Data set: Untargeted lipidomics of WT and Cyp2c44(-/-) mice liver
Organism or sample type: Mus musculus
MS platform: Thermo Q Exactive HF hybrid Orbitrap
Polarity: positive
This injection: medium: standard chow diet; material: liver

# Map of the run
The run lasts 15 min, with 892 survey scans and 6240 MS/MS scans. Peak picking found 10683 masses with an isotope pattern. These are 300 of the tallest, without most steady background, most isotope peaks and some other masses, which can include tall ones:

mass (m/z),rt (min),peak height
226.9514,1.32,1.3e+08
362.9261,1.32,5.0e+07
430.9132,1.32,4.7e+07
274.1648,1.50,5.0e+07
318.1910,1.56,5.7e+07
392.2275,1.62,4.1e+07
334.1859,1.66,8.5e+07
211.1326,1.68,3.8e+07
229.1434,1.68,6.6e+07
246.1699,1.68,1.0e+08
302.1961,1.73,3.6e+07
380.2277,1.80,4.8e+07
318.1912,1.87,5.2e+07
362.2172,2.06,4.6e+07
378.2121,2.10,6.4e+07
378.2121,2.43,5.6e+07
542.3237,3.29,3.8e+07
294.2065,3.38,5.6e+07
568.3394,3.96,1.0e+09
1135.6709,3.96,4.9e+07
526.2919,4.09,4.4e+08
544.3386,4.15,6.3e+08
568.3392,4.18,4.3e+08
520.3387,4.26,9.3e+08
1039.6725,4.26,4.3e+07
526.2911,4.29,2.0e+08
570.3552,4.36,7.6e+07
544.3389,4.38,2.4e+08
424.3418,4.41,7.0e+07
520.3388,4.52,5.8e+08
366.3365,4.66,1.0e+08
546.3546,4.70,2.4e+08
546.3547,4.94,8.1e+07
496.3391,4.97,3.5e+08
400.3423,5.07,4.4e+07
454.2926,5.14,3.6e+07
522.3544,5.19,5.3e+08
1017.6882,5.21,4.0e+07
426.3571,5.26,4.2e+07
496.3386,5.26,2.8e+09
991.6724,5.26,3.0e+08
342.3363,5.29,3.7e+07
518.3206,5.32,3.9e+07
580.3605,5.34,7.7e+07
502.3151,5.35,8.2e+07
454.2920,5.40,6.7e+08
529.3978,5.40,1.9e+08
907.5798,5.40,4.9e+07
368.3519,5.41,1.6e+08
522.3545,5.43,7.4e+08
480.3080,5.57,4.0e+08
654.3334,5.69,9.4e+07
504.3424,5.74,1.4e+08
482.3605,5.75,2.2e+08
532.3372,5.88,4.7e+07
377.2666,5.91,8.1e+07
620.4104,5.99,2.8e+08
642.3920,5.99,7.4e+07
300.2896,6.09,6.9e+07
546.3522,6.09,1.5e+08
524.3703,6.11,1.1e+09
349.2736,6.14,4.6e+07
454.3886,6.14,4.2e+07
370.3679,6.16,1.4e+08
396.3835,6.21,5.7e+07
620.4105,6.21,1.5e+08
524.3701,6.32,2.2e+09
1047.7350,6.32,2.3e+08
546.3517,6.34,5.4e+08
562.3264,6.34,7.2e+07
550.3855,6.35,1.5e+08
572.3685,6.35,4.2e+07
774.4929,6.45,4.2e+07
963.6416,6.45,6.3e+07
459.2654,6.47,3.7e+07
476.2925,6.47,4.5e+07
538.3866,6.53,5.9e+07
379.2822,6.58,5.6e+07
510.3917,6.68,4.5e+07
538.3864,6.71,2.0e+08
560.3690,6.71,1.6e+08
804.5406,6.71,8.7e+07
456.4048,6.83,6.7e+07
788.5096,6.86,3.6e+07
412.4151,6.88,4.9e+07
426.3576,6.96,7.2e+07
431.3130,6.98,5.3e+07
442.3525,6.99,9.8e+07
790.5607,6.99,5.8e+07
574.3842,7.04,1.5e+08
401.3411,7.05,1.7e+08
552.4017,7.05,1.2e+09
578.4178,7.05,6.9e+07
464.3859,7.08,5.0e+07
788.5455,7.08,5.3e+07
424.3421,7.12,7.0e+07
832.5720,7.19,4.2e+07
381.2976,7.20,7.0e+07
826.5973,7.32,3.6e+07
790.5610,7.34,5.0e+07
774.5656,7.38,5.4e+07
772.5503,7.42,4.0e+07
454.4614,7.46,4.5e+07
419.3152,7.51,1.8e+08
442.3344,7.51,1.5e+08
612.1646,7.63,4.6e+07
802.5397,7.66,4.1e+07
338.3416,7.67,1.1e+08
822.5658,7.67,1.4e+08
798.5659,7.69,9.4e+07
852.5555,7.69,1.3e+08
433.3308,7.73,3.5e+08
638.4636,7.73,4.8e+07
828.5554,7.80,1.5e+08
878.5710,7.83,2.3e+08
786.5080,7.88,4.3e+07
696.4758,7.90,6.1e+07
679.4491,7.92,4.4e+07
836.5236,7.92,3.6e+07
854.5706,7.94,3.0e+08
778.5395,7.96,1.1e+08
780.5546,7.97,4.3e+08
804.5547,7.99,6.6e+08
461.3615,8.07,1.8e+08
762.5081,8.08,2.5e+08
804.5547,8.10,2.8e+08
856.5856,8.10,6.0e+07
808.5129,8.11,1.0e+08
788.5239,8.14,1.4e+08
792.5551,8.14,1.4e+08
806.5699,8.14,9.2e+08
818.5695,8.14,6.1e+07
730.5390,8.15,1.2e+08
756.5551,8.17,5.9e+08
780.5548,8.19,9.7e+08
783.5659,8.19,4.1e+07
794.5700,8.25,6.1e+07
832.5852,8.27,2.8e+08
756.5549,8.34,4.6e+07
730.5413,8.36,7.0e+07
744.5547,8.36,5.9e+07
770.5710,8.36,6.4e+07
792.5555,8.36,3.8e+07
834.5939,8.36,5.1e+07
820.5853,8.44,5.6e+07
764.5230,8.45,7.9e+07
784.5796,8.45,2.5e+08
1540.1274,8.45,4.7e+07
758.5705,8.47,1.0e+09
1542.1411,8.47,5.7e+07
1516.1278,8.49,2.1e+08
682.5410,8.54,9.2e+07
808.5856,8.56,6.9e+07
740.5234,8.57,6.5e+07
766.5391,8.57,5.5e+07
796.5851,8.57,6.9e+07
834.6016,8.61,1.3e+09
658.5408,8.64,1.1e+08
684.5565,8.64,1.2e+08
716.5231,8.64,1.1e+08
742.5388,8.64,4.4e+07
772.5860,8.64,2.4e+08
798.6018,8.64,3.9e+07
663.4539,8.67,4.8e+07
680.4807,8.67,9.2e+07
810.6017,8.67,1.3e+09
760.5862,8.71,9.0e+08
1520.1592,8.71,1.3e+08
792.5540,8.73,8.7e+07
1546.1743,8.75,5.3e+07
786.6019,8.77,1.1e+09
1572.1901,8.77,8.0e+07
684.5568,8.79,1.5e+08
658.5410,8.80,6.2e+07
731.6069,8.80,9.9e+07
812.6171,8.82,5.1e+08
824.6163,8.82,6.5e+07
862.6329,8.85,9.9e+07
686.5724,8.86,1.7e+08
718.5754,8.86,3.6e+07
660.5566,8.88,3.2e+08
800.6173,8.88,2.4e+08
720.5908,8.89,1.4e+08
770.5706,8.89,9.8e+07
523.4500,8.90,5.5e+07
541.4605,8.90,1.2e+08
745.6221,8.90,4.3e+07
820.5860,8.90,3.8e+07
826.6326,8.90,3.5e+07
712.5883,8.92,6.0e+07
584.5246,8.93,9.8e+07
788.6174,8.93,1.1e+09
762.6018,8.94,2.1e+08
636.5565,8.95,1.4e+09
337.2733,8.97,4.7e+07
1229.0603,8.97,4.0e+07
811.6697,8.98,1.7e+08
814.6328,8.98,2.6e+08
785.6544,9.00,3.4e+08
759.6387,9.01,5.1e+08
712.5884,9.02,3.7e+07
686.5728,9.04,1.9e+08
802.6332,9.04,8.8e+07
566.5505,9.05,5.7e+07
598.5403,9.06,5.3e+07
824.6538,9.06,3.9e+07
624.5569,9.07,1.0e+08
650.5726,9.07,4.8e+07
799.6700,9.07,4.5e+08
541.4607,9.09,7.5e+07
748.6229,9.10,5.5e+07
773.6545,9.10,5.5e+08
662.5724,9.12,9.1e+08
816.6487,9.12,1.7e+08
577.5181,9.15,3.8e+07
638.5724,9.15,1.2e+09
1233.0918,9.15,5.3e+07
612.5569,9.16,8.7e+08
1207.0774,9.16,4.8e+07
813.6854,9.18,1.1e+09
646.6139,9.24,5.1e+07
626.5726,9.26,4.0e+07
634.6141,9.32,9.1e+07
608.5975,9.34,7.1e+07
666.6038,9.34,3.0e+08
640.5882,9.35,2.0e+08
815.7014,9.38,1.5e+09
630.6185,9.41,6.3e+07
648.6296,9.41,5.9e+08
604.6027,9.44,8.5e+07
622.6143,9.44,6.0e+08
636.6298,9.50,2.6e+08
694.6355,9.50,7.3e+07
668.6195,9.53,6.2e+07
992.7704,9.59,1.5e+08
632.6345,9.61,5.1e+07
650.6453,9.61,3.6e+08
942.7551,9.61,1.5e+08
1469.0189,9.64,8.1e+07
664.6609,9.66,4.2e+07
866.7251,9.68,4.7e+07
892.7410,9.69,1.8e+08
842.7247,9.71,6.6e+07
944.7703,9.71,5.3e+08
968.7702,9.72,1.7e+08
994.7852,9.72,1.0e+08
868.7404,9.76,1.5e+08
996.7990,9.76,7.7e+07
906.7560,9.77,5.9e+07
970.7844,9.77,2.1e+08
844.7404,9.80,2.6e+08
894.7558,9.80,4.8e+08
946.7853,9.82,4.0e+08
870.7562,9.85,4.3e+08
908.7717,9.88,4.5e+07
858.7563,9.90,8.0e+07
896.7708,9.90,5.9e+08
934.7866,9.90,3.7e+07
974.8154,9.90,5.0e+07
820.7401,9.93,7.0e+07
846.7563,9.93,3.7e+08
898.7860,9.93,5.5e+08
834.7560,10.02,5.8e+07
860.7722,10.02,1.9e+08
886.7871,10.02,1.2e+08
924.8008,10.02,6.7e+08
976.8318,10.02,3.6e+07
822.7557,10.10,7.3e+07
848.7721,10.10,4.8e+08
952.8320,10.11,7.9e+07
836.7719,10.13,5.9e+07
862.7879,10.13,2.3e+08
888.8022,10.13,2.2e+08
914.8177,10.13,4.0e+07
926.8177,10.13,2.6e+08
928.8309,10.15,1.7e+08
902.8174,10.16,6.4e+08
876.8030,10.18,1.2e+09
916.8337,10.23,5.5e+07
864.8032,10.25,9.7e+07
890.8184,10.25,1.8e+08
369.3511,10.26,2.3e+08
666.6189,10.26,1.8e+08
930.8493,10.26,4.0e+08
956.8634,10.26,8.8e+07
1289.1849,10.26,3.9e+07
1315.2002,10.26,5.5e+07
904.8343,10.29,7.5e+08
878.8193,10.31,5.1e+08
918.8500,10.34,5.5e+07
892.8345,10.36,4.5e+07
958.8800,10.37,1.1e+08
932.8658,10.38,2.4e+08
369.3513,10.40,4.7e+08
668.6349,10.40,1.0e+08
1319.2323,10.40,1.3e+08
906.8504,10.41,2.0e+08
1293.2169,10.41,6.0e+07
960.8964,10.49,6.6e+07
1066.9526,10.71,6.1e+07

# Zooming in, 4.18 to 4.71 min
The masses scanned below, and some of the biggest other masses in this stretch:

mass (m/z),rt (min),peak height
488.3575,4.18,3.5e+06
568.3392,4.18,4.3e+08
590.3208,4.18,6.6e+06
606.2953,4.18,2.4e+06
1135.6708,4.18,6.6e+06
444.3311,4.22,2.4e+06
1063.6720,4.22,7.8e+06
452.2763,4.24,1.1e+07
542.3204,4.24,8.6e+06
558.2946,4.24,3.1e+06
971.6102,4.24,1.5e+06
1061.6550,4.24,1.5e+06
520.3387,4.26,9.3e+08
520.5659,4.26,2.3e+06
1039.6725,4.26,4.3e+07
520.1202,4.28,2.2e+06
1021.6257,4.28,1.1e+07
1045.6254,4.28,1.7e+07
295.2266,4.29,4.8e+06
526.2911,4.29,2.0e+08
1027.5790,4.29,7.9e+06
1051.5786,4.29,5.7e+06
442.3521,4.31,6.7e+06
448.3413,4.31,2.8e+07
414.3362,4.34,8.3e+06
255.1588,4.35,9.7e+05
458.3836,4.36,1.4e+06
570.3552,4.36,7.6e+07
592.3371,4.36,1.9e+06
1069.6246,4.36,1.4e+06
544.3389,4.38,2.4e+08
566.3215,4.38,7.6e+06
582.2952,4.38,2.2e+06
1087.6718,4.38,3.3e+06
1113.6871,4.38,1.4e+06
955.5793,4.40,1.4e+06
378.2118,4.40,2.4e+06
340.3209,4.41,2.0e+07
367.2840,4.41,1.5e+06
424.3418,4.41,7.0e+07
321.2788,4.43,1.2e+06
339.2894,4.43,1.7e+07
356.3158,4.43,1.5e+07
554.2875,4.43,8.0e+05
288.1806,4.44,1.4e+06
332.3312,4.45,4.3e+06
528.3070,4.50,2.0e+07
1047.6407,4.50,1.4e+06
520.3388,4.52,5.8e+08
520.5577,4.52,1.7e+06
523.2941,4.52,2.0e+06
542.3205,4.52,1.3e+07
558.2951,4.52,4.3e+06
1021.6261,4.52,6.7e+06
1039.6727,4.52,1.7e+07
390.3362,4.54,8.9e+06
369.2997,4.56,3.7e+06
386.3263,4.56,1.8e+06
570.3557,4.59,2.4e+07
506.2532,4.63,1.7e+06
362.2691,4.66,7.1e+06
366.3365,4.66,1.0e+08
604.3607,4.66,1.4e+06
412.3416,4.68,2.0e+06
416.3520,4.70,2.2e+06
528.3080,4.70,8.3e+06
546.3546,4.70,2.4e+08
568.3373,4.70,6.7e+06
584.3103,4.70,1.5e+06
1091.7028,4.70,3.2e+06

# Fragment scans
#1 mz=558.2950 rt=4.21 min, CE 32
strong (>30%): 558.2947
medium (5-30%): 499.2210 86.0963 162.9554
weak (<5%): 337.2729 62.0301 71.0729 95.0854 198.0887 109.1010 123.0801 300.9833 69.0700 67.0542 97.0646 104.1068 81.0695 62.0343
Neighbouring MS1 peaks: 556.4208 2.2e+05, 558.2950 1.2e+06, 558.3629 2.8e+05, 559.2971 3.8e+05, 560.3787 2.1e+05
Losses from the precursor: C3H9N to 499.2210. Ion C26H50KNO7P+, likely [M+K]+ of C26H50NO7P; structure open. Estimated probability 0.72.

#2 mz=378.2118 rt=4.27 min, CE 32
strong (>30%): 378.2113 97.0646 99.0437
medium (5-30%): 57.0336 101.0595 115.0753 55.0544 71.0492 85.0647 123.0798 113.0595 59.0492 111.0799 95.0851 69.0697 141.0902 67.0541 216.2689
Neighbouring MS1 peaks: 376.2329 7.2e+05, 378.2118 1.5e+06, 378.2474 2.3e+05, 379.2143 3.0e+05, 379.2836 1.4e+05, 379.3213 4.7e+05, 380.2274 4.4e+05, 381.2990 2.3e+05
Ion formula C17H32NO8+; adduct and structure open. A better scan would help confirm this. Estimated probability 0.90.

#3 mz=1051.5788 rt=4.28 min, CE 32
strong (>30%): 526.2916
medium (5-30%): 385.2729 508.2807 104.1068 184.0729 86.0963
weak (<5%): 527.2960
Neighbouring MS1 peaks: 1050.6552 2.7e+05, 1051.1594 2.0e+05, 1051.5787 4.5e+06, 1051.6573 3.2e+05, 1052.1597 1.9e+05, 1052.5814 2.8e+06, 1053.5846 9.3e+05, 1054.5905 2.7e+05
Ion formula probably C54H89N2O14P2+. Some main peaks are unassigned, so the spectrum may be mixed.

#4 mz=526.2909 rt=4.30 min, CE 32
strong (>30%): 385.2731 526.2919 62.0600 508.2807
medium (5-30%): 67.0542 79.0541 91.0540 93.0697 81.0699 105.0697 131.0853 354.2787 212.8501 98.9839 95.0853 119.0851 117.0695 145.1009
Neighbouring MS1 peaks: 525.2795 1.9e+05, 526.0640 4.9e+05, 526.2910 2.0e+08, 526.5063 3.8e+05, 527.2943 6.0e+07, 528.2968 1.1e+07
Level 3: LPE 22:6 | C27H44NO7P | [M+H]+.

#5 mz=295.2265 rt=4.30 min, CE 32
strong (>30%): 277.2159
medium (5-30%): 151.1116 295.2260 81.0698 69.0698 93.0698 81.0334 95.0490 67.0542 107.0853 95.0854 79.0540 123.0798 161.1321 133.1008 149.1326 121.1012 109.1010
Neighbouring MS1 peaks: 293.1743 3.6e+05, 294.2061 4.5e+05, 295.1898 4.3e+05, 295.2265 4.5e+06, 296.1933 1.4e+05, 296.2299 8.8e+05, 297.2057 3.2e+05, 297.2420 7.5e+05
Losses from the precursor: H2O to 277.2159. Fragments: 277.2159 C18H29O2+, 151.1116 C10H15O+, 81.0698 C6H9+. A weak lead: FA 18:3;O, C18H30O3, [M+H]+. Estimated probability 0.55.

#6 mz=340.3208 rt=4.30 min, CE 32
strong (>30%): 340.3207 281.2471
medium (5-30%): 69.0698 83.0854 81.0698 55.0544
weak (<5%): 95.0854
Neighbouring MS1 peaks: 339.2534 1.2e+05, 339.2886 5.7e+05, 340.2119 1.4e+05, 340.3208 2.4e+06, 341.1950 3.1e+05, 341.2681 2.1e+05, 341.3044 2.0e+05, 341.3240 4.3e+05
Losses from the precursor: C3H9N to 281.2471. Likely the lipid FA 16:1 ester of choline (C21H42NO2, [M]+). Estimated probability 0.78.

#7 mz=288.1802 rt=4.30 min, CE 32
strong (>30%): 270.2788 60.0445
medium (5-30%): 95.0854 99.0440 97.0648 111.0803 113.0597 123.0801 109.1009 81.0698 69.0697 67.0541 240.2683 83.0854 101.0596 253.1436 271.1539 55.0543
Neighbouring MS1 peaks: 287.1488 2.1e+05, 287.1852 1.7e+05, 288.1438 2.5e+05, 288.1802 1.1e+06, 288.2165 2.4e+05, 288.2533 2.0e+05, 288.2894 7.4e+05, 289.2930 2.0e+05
Ion formula probably C14H26NO5+. A better scan would help confirm this. Estimated probability 0.87. The spectrum may be mixed.

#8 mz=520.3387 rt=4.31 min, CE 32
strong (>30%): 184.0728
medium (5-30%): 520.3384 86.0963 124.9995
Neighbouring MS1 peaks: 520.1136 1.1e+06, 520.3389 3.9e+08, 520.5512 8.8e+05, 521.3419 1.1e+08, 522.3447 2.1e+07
Appears at about the same time as scan 1, and together they fit one molecule, C26H50NO7P, as [M+K]+ there and [M+H]+ here. So this ion is probably C26H51NO7P+.

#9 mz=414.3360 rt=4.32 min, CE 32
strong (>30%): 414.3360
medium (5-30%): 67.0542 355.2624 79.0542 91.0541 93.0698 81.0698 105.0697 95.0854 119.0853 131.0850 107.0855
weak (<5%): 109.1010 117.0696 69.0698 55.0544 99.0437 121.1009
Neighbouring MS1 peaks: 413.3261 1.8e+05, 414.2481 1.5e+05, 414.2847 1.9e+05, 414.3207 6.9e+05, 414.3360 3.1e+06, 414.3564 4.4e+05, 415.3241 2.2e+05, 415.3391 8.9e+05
Losses from the precursor: C3H9N to 355.2624. Likely the lipid FA 22:6 ester of choline (C27H44NO2, [M]+). Estimated probability 0.75.

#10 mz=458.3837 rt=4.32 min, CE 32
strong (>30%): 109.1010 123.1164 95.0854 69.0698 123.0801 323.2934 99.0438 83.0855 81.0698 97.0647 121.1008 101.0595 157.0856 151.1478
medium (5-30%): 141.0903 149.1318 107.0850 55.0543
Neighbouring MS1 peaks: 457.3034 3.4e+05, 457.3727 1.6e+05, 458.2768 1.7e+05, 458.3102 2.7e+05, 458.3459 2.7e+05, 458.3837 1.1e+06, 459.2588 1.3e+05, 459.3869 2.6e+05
Ion formula probably C26H52NO5+. Estimated probability 0.82.

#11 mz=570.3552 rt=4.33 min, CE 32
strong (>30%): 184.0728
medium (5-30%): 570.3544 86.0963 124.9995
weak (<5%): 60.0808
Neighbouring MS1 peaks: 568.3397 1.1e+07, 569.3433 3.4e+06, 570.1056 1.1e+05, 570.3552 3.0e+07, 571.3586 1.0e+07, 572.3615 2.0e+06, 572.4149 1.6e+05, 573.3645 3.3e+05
Level 3: LPC 22:5 | C30H52NO7P | [M+H]+. Double-bond position and branching are not determined.

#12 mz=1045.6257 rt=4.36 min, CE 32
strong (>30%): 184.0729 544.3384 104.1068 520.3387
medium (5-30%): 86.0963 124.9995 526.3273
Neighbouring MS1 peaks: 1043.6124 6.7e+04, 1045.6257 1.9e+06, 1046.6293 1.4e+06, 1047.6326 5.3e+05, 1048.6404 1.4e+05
By mass alone: 104.1068 C5H14NO+, 86.0963 C5H12N+. Commonly read as 104.1068 (choline), though other structures fit. Formula: undetermined. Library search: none.

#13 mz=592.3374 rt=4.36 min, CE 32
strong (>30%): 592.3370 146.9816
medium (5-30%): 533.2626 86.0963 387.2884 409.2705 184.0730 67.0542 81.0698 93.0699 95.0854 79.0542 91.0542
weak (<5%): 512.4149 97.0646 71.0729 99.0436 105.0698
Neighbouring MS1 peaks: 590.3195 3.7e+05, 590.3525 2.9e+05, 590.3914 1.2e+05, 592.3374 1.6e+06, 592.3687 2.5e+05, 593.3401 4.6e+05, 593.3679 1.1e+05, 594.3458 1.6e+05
Elutes with scan 11, and the two masses fit one molecule, C30H52NO7P, as [M+H]+ there and [M+Na]+ here. Losses from the precursor: C3H9N to 533.2626. Likely the lipid LPC 22:5 (C30H52NO7P, [M+Na]+). A better scan would help confirm this. Estimated probability 0.76.

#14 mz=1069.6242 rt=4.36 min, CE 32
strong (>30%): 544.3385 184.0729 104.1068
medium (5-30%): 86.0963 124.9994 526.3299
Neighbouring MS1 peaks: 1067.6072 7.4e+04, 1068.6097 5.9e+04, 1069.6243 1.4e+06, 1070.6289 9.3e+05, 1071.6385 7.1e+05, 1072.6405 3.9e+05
By mass alone: 104.1068 C5H14NO+, 86.0963 C5H12N+. Commonly read as 104.1068 (choline), though other structures fit. Formula: undetermined. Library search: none.

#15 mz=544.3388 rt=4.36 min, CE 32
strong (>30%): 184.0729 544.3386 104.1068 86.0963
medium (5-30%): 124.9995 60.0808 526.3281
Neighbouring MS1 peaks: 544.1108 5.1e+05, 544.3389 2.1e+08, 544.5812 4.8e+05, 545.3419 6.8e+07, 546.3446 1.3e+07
Level 3: LPC 20:4 | C28H50NO7P | [M+H]+. Double-bond position and branching are not determined.

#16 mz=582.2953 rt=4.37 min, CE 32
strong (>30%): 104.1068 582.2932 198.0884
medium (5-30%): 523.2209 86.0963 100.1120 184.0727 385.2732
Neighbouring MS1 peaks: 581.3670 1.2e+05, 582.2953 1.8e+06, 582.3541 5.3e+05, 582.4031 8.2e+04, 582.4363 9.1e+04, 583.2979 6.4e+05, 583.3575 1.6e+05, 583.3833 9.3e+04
Appears at about the same time as scan 15, and together they fit one molecule, C28H50NO7P, as [M+H]+ there and [M+K]+ here. Losses from the precursor: C3H9N to 523.2209. A weak lead: LPC 20:4, C28H50NO7P, [M+K]+. Estimated probability 0.56.

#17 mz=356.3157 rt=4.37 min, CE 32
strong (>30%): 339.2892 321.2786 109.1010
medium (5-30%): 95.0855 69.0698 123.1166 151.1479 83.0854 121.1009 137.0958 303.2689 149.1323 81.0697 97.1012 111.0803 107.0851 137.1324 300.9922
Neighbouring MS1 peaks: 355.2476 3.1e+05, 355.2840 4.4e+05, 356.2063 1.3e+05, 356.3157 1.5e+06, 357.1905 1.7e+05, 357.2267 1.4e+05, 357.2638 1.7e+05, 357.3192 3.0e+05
Ion C21H42NO3+, likely [M+NH4]+ of C21H38O3; structure open. Estimated probability 0.92.

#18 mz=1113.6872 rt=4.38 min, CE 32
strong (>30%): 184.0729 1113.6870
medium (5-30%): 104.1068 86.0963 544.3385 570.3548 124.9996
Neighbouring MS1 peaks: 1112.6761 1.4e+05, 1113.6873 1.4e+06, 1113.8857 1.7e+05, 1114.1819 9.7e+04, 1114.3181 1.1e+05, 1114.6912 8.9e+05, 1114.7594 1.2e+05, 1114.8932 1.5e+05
By mass alone: 104.1068 C5H14NO+, 86.0963 C5H12N+. Commonly read as 104.1068 (choline), though other structures fit. Formula: undetermined. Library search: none.

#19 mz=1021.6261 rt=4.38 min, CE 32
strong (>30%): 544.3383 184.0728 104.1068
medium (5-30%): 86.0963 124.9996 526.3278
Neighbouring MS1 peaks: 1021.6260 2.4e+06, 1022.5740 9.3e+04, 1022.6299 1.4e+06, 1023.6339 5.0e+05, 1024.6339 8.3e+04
By mass alone: 104.1068 C5H14NO+, 86.0963 C5H12N+. Commonly read as 104.1068 (choline), though other structures fit. Formula: undetermined. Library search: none.

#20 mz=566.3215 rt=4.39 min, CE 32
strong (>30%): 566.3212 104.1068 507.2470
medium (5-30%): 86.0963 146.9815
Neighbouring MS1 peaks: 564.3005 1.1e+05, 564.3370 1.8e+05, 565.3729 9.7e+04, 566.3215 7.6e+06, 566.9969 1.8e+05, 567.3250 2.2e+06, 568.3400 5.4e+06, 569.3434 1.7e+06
Comes out with scan 15, and the two masses fit one molecule, C28H50NO7P, as [M+H]+ there and [M+Na]+ here. Losses from the precursor: C3H9N to 507.2470. Assigned ions: 507.2470 C25H41NaO7P+, 104.1068 C5H14NO+. Likely the lipid LPC 20:4 (C28H50NO7P, [M+Na]+). Estimated probability 0.88.

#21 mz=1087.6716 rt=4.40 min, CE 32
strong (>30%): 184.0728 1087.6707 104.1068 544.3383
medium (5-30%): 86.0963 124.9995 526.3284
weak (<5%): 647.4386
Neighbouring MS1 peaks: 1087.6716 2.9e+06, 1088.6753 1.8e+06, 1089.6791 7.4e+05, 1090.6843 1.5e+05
Elutes with scan 15, and the two masses fit one molecule, C28H50NO7P, as [M+H]+ there and [2M+H]+ here. The ion is then C56H101N2O14P2+.

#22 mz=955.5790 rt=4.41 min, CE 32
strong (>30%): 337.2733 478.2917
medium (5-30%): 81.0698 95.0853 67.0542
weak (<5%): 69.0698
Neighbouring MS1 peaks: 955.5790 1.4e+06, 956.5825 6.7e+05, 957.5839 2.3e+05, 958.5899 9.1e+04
Fragment formulas: 337.2733 C21H37O3+, 95.0853 C7H11+, 81.0698 C6H9+, 69.0698 C5H9+, 67.0542 C5H7+. Ion formula probably C46H89N2O14P2+. Estimated probability 0.82.

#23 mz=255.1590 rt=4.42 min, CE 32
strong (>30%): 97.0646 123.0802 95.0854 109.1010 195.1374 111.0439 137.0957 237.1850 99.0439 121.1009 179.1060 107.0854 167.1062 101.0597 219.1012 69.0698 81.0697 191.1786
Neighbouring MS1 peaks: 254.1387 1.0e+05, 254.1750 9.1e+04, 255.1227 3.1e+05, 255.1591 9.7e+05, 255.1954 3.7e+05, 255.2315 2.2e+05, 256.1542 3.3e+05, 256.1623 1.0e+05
Losses from the precursor: C2H4O2 to 195.1374, C6H10O4 to 109.1010. Assigned product ions: 109.1010 C8H13+, 97.0646 C6H9O+, 95.0854 C7H11+. Ion C14H23O4+, likely [M+H]+ of C14H22O4; structure open. Estimated probability 0.77.

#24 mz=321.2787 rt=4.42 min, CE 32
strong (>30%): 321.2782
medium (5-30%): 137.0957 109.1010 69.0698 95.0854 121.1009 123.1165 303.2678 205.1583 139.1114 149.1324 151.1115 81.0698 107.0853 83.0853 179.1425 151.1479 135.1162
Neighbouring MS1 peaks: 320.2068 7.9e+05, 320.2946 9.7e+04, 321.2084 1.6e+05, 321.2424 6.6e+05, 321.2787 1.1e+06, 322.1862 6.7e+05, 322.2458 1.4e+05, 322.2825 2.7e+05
Comes out with scan 17, and together they fit one molecule, C21H38O3, as [M+NH4]+ there and [M+H-H2O]+ here. The ion is then C21H37O2+.

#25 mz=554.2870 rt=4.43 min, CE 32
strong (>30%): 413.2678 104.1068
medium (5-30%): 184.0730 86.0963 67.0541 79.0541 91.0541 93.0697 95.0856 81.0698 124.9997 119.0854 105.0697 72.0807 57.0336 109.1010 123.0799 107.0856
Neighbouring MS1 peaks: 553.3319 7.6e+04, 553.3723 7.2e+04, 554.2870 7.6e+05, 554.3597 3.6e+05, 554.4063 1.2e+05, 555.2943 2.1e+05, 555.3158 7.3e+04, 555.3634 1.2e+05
Losses from the precursor: C2H8NO4P to 413.2678. By mass alone: 104.1068 C5H14NO+, 91.0541 C7H7+, 86.0963 C5H12N+, 79.0541 C6H7+, 67.0541 C5H7+. Commonly read as 104.1068 (choline), though other structures fit. Formula candidates: C28H45NO8P+, score 0.45. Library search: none.

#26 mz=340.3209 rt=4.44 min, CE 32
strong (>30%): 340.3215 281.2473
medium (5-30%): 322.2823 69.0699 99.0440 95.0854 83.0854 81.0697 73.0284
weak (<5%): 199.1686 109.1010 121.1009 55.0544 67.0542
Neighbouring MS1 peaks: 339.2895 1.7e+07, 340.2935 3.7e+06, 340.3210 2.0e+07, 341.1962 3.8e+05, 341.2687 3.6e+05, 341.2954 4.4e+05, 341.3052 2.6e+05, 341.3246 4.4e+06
Losses from the precursor: C3H9N to 281.2473. Assigned ions: 281.2473 C18H33O2+, 69.0699 C5H9+. Likely the lipid FA 16:1 ester of choline (C21H42NO2, [M]+). Estimated probability 0.77.

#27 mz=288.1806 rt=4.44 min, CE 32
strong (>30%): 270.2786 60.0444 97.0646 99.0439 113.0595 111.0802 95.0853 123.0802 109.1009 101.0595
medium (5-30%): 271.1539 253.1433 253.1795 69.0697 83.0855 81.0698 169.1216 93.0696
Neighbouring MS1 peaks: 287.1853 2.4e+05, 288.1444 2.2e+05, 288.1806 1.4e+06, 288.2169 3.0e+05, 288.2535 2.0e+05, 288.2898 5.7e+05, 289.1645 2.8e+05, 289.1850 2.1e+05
Losses from the precursor: NH3 to 271.1539, H2O + NH3 to 253.1433. Ion formula probably C14H26NO5+. A better scan would help confirm this. Estimated probability 0.87.

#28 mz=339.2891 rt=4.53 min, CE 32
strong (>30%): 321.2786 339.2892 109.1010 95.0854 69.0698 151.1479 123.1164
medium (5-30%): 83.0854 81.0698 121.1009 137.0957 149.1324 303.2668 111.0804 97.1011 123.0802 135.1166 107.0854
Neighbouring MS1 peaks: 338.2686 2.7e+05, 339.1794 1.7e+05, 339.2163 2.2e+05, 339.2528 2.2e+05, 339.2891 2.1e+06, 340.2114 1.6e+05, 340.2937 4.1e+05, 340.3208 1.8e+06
Comes out with scan 17, and together they fit one molecule, C21H38O3, as [M+NH4]+ there and [M+H]+ here. So this ion is probably C21H39O3+.

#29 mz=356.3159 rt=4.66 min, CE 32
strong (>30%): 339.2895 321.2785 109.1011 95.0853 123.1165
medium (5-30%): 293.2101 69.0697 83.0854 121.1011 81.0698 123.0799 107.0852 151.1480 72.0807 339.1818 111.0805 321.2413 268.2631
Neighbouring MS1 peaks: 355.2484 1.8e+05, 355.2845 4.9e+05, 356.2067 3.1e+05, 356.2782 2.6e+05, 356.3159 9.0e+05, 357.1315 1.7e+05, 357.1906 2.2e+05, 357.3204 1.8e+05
Ion C21H42NO3+, likely [M+NH4]+ of C21H38O3; structure open. Estimated probability 0.90.

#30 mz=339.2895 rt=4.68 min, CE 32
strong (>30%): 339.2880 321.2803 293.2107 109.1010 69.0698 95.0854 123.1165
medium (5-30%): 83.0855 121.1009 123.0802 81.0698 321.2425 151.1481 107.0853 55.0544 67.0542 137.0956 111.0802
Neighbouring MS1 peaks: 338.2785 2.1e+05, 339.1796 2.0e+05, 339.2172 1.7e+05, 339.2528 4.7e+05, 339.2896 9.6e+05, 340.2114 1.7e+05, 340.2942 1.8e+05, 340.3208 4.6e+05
This mass peaks at the same time as that of scan 17, and together they fit one molecule, C21H38O3, as [M+NH4]+ there and [M+H]+ here. So this ion is probably C21H39O3+.

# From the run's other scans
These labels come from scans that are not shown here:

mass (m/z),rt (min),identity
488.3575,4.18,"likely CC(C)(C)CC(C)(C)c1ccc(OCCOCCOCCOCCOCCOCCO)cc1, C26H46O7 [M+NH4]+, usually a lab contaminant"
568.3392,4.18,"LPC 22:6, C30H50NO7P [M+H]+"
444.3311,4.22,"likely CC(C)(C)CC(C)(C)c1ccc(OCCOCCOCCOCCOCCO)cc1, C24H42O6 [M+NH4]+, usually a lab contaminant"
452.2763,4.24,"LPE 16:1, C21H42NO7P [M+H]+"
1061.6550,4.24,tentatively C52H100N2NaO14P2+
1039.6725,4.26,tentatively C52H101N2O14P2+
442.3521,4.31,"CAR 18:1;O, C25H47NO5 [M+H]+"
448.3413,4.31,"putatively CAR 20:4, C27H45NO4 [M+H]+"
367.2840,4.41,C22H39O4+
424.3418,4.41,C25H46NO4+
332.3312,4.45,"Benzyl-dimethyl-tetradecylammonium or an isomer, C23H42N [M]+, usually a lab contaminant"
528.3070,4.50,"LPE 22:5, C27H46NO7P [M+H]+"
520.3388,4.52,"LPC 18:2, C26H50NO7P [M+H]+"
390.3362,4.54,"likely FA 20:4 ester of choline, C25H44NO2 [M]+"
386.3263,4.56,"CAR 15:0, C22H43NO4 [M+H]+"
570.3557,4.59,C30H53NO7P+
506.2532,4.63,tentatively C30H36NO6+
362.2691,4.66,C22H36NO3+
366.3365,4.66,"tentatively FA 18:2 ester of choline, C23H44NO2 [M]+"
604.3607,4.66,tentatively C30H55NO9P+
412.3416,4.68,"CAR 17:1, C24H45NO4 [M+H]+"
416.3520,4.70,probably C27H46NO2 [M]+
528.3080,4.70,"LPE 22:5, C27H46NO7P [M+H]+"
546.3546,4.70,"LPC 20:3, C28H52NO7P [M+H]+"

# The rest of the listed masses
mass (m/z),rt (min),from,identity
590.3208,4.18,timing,probably [M+Na]+ of the molecule that gives 568.3392 (LPC 22:6)
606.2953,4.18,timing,probably [M+K]+ of the molecule that gives 568.3392 (LPC 22:6)
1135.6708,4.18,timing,probably [2M+H]+ of the molecule that gives 568.3392 (LPC 22:6)
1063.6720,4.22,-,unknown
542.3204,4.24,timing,probably [M+Na]+ of the molecule that gives 558.2946 (C26H50NO7P)
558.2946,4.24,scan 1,probably C26H50NO7P [M+K]+
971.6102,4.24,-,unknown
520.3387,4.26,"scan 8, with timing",probably [M+H]+ of the molecule that gives 558.2946 (C26H50NO7P)
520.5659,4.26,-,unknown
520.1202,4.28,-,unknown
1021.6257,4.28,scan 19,unknown
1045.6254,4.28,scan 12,unknown
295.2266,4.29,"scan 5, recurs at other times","tentatively FA 18:3;O, C18H30O3 [M+H]+ (perhaps background, or a peak's tail)"
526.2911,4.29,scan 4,"LPE 22:6, C27H44NO7P [M+H]+"
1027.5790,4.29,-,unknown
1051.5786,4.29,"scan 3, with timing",probably [2M+H]+ of the molecule that gives 526.2911 (LPE 22:6)
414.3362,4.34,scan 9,"likely FA 22:6 ester of choline, C27H44NO2 [M]+"
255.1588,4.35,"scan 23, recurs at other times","probably C14H22O4 [M+H]+ (perhaps background, or a peak's tail)"
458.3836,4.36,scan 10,tentatively C26H52NO5+
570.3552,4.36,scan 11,"LPC 22:5, C30H52NO7P [M+H]+"
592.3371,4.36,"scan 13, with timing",probably [M+Na]+ of the molecule that gives 570.3552 (LPC 22:5)
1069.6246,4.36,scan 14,unknown
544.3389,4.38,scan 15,"LPC 20:4, C28H50NO7P [M+H]+"
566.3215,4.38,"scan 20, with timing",probably [M+Na]+ of the molecule that gives 544.3389 (LPC 20:4)
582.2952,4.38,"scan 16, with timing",probably [M+K]+ of the molecule that gives 544.3389 (LPC 20:4)
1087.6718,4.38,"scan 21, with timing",probably [2M+H]+ of the molecule that gives 544.3389 (LPC 20:4)
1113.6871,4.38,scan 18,unknown
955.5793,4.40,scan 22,tentatively C46H89N2O14P2+
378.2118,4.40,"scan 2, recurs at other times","probably C17H32NO8+ (perhaps background, or a peak's tail)"
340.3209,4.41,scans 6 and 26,"likely FA 16:1 ester of choline, C21H42NO2 [M]+"
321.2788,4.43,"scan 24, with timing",probably [M+H-H2O]+ of the molecule that gives 339.2894 (C21H38O3)
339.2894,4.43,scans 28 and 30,probably C21H38O3 [M+H]+
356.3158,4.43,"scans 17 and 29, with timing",probably [M+NH4]+ of the molecule that gives 339.2894 (C21H38O3)
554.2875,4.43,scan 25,unknown
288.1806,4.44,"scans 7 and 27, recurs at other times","tentatively C14H26NO5+ (the spectrum may be mixed) (perhaps background, or a peak's tail)"
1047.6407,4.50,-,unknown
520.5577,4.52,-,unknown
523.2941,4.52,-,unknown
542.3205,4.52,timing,probably [M+Na]+ of the molecule that gives 520.3388 (LPC 18:2)
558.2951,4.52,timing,probably [M+K]+ of the molecule that gives 520.3388 (LPC 18:2)
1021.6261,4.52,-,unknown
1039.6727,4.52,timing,probably [2M+H]+ of the molecule that gives 520.3388 (LPC 18:2)
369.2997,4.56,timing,probably [M+H-NH3]+ of the molecule that gives 386.3263 (CAR 15:0)
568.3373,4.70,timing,probably [M+Na]+ of the molecule that gives 546.3546 (LPC 20:3)
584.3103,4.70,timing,probably [M+K]+ of the molecule that gives 546.3546 (LPC 20:3)
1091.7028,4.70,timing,probably [2M+H]+ of the molecule that gives 546.3546 (LPC 20:3)

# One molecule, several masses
- At 4.18 min, 4 masses probably come from one molecule, LPC 22:6 (C30H50NO7P): 568.3392 [M+H]+, 590.3208 [M+Na]+, 606.2953 [M+K]+ and 1135.6708 [2M+H]+.
- At 4.24 min, 3 masses probably come from one molecule, C26H50NO7P: 558.2946 [M+K]+, 520.3387 [M+H]+ and 542.3204 [M+Na]+.
- At 4.29 min, 2 masses probably come from one molecule, LPE 22:6 (C27H44NO7P): 526.2911 [M+H]+ and 1051.5786 [2M+H]+.
- At 4.36 min, 2 masses probably come from one molecule, LPC 22:5 (C30H52NO7P): 570.3552 [M+H]+ and 592.3371 [M+Na]+.
- At 4.38 min, 4 masses probably come from one molecule, LPC 20:4 (C28H50NO7P): 544.3389 [M+H]+, 566.3215 [M+Na]+, 582.2952 [M+K]+ and 1087.6718 [2M+H]+.
- At 4.43 min, 3 masses probably come from one molecule, C21H38O3: 339.2894 [M+H]+, 356.3158 [M+NH4]+ and 321.2788 [M+H-H2O]+.
- At 4.52 min, 4 masses probably come from one molecule, LPC 18:2 (C26H50NO7P): 520.3388 [M+H]+, 542.3205 [M+Na]+, 558.2951 [M+K]+ and 1039.6727 [2M+H]+.
- At 4.56 min, 2 masses probably come from one molecule, CAR 15:0 (C22H43NO4): 386.3263 [M+H]+ and 369.2997 [M+H-NH3]+.
- At 4.70 min, 4 masses probably come from one molecule, LPC 20:3 (C28H52NO7P): 546.3546 [M+H]+, 568.3373 [M+Na]+, 584.3103 [M+K]+ and 1091.7028 [2M+H]+.